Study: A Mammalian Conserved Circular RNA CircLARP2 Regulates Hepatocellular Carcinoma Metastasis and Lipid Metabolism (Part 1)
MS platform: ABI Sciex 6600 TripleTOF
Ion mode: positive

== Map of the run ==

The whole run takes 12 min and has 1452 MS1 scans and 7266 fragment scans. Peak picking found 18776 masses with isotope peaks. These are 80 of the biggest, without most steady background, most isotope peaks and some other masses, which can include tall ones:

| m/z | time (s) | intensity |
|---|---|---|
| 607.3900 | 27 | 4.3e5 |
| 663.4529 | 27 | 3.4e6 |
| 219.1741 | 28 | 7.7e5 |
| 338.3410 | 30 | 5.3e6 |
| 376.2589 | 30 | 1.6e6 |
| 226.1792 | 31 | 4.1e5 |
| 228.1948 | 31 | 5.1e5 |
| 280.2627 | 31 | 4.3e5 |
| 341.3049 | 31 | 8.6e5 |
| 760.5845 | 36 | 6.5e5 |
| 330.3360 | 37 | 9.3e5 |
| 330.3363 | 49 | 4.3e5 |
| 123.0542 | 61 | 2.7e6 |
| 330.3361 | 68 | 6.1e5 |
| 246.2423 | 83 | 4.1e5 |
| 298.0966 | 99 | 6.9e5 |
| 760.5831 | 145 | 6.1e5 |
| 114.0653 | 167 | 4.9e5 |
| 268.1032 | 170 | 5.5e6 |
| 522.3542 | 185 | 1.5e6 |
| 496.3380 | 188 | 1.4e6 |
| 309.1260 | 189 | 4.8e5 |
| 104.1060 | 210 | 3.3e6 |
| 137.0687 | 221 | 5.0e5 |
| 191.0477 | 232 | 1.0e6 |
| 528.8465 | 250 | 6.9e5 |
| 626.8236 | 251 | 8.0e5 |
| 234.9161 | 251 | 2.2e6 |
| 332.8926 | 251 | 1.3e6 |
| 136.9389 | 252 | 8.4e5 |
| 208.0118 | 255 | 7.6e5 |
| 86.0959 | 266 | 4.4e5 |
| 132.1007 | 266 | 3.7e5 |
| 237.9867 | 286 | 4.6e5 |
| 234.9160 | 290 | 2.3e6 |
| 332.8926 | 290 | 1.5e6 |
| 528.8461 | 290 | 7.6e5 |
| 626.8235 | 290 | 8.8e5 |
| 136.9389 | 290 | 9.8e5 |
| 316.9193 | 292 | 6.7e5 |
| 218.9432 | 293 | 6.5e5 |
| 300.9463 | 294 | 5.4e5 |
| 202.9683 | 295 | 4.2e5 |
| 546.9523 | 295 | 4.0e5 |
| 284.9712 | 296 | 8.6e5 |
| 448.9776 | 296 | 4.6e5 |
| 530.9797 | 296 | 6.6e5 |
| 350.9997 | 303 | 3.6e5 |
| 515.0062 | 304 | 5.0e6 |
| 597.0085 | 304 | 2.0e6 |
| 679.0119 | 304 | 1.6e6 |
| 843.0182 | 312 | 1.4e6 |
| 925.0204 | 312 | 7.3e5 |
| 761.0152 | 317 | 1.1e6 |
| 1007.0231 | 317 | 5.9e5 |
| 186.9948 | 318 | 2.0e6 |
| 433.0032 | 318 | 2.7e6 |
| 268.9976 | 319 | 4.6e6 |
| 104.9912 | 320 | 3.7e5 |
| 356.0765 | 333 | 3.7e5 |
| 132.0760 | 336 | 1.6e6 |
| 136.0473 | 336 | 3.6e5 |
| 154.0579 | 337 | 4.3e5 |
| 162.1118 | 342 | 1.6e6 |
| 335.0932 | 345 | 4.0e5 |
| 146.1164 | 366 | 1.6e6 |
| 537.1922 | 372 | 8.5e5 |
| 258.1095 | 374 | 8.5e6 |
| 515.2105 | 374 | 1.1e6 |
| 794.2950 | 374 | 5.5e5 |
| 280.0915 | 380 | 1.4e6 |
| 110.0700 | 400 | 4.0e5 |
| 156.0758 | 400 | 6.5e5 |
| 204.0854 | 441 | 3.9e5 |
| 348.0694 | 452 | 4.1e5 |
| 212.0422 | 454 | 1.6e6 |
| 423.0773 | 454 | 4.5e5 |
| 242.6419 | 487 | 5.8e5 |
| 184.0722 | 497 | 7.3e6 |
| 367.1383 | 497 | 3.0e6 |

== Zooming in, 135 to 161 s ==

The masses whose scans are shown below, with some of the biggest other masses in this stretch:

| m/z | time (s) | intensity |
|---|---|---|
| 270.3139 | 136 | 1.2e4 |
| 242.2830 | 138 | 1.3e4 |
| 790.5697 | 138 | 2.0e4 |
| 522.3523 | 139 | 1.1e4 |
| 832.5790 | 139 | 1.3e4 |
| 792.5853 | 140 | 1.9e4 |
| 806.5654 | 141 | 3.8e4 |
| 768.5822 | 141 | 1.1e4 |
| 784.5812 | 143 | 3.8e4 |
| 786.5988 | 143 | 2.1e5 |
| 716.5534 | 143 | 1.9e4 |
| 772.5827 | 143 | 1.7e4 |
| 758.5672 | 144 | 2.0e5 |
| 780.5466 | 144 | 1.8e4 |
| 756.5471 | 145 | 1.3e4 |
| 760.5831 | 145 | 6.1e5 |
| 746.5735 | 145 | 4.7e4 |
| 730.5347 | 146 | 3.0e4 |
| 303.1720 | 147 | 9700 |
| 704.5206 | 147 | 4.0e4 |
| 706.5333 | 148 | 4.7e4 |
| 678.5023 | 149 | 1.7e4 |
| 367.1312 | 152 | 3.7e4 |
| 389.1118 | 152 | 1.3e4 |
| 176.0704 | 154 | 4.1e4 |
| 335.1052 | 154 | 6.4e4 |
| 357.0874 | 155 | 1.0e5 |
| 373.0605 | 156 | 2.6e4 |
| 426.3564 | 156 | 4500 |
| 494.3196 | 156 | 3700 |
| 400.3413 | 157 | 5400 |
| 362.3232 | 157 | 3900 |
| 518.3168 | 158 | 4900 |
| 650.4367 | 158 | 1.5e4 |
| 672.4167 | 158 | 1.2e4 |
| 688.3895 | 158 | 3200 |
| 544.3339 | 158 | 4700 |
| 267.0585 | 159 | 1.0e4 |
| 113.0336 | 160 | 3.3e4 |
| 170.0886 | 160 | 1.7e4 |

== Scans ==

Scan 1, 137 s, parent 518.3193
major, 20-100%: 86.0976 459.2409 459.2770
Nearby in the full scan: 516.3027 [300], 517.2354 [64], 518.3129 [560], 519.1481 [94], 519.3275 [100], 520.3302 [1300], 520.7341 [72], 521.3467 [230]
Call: The ion is C24H50NNaO7P+. A better scan would help confirm this. Some main peaks are unassigned, so the spectrum may be mixed.

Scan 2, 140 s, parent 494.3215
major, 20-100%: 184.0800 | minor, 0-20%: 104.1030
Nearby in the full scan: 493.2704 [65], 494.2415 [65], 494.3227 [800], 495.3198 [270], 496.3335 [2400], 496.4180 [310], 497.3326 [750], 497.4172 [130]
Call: Ion formula probably C24H49NO7P+. A better scan would help confirm this.

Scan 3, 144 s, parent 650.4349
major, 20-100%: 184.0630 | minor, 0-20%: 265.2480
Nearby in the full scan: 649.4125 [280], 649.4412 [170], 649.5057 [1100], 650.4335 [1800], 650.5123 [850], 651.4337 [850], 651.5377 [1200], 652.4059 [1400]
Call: The ion is C33H65NO9P+. A better scan would help confirm this. (p = 0.98)

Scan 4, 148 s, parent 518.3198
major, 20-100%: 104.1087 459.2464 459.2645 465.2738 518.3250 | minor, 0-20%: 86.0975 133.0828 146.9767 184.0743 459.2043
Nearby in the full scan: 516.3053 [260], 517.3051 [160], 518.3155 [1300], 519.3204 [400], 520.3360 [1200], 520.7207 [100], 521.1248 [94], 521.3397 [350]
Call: Tentatively the lipid LPC 16:0 (C24H50NO7P, [M+Na]+). (p = 0.69).
Annotated peaks:
- 86.0975 C5H12N+
- 459.2464 C21H41NaO7P+ (C3H9N lost)
- 518.3250 C24H50NNaO7P+ (precursor)

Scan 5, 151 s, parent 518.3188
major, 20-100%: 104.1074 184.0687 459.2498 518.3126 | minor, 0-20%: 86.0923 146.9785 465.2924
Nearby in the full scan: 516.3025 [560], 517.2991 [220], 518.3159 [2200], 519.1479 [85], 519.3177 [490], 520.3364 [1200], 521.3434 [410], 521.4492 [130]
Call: Probably LPC 16:0, C24H50NO7P, as [M+Na]+. (p = 0.71).
Annotated peaks:
- 104.1074 C5H14NO+
- 459.2498 C21H41NaO7P+ (C3H9N lost)
- 465.2924 C21H47NaO7P+ (C3H3N lost)

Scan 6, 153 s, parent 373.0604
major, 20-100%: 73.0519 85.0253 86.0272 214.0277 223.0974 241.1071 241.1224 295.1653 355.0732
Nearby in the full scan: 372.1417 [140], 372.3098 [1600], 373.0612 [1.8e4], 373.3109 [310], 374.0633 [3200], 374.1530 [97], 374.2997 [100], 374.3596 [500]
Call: The ion is C16H18KN2O4S+. Another ion of the same compound would help confirm this. Some main peaks are unassigned, so the spectrum may be mixed.

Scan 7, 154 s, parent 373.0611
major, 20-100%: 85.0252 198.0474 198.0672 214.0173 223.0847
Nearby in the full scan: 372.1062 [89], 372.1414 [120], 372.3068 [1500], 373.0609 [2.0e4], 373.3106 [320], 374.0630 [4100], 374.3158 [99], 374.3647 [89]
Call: The ion is C16H18KN2O4S+. Another ion of the same compound would help confirm this.

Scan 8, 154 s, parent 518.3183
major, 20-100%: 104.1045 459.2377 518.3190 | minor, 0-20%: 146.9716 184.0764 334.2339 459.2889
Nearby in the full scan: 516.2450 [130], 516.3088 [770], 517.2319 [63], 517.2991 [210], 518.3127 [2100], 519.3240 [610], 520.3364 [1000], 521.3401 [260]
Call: Ion formula probably C24H50NNaO7P+. A better scan would help confirm this.

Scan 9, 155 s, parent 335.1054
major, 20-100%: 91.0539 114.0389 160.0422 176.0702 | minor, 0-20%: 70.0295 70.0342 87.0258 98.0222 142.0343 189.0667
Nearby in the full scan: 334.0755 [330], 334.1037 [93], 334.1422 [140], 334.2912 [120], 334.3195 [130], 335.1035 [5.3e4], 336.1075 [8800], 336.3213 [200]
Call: Elutes with scan 6, and together they fit one molecule, C16H18N2O4S, as [M+K]+ there and [M+H]+ here. [M+H]+ of Penicillin G (C16H18N2O4S); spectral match. CC1(C)SC2C(N=C(O)Cc3ccccc3)C(=O)N2C1C(=O)O.
Annotated peaks:
- 87.0258 C4H7S+
- 91.0539 C7H7+ benzyl/tropylium
- 98.0222 C4H4NO2+
- 160.0422 C6H10NO2S+
- 176.0702 C10H10NO2+
- 189.0667 C10H9N2O2+

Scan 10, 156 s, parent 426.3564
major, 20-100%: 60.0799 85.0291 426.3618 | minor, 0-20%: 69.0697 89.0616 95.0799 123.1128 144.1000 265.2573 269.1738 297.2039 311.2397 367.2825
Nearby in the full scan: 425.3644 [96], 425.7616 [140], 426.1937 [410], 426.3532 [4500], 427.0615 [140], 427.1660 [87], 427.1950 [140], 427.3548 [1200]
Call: The ion is C25H48NO4+. (p = 1.00).
Annotated peaks:
- 60.0799 C3H10N+
- 69.0697 C5H9+
- 85.0291 C4H5O2+
- 269.1738 C15H25O4+
- 297.2039 C17H29O4+
- 367.2825 C22H39O4+ (C3H9N lost)
- 426.3618 C25H48NO4+ (precursor)

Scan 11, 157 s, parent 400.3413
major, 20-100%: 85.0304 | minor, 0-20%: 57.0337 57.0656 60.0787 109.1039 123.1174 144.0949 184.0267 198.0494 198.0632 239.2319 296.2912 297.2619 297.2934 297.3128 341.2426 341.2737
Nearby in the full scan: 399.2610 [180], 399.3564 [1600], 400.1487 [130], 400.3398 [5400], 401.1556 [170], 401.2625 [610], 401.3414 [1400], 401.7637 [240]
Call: The ion is C23H46NO4+. A better scan would help confirm this. Some main peaks are unassigned, so the spectrum may be mixed.

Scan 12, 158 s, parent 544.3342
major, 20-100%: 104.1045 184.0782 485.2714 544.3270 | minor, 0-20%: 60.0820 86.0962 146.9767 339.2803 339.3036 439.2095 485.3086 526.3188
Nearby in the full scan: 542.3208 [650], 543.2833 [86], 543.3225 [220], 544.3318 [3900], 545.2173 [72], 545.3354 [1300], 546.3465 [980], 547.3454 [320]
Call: Ion formula probably C28H51NO7P+. A better scan would help confirm this. Some main peaks are unassigned, so the spectrum may be mixed.

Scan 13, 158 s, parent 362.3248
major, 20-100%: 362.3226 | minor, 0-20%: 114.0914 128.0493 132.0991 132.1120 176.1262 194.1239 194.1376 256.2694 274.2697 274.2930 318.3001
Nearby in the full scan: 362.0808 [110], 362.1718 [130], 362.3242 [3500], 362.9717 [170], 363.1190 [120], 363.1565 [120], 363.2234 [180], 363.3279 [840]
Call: Ion formula probably C20H44NO4+.

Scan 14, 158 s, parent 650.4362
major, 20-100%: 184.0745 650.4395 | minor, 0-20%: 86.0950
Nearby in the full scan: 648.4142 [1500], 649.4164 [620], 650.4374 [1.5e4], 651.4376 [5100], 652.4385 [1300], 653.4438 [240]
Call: The ion is C33H65NO9P+. (p = 0.98)

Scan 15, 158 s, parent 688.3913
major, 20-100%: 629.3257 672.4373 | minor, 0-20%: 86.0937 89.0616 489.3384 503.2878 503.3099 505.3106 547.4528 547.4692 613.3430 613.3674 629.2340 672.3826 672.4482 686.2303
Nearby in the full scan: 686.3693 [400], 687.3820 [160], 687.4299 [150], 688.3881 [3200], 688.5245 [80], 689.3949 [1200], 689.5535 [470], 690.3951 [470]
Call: This mass peaks at the same time as that of scan 3, and together they fit one molecule, C33H64NO9P, as [M+H]+ there and [M+K]+ here. That would make the ion C33H64KNO9P+.
Annotated peaks:
- 503.2878 C24H49KO6P+
- 629.3257 C30H55KO9P+ (C3H9N lost)

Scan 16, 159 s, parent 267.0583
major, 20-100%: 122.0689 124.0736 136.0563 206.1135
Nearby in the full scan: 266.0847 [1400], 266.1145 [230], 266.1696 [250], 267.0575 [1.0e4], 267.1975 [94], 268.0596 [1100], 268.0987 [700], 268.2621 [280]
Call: Ion formula probably C9H12N2NaO6+. Another ion of the same compound would help confirm this.

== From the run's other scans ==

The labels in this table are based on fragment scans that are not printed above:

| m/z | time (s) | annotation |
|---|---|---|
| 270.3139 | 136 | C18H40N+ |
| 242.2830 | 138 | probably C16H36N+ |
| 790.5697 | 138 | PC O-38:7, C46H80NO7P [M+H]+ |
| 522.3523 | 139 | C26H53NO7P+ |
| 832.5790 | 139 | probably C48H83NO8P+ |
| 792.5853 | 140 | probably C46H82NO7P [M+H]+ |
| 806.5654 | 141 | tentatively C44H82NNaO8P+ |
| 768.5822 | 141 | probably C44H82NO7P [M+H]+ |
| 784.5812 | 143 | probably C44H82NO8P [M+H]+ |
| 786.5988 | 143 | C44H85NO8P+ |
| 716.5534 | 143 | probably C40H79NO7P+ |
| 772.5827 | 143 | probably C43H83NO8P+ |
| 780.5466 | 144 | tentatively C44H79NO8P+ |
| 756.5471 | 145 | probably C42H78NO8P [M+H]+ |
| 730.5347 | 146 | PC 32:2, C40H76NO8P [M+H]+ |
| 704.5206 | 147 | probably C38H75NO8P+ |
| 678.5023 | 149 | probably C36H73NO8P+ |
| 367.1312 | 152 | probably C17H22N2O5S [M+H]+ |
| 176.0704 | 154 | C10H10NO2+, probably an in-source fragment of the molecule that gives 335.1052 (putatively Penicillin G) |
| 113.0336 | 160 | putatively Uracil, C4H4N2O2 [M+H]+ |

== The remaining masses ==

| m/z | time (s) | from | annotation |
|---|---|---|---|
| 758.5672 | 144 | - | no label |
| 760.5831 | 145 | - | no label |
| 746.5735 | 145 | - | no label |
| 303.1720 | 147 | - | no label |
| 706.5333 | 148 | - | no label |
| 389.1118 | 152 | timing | probably [M+Na]+ of the molecule that gives 367.1312 (C17H22N2O5S) |
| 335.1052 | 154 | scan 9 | putatively Penicillin G, C16H18N2O4S [M+H]+ |
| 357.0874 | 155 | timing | probably [M+Na]+ of the molecule that gives 335.1052 (putatively Penicillin G) |
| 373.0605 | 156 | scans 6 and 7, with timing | probably [M+K]+ of the molecule that gives 335.1052 (putatively Penicillin G) |
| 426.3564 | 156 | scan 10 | C25H48NO4+ |
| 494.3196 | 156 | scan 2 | tentatively C24H49NO7P+ |
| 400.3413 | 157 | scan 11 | probably C23H46NO4+ (the spectrum may be mixed) |
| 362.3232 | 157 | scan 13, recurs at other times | tentatively C20H44NO4+ (perhaps background, or a peak's tail) |
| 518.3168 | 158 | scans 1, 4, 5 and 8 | likely LPC 16:0, C24H50NO7P [M+Na]+ |
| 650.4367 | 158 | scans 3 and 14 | probably C33H65NO9P+, which with 672.4167 and 688.3895 fits [M+H]+ of C33H64NO9P |
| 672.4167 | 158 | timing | probably [M+Na]+ of the molecule that gives 650.4367 (C33H64NO9P) |
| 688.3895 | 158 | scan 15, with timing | probably [M+K]+ of the molecule that gives 650.4367 (C33H64NO9P) |
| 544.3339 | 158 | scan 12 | tentatively C28H51NO7P+ (the spectrum may be mixed) |
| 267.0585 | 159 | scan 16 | tentatively C9H12N2NaO6+ |
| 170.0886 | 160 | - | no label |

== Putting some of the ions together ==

- At 152 s, 2 masses probably come from one molecule, C17H22N2O5S: 367.1312 [M+H]+ and 389.1118 [M+Na]+.
- At 154 s, 4 masses probably come from one molecule, putatively Penicillin G (C16H18N2O4S): 335.1052 [M+H]+, 357.0874 [M+Na]+, 373.0605 [M+K]+ and 176.0704 fragment.
- At 158 s, 3 masses probably come from one molecule, C33H64NO9P: 650.4367 [M+H]+, 672.4167 [M+Na]+ and 688.3895 [M+K]+.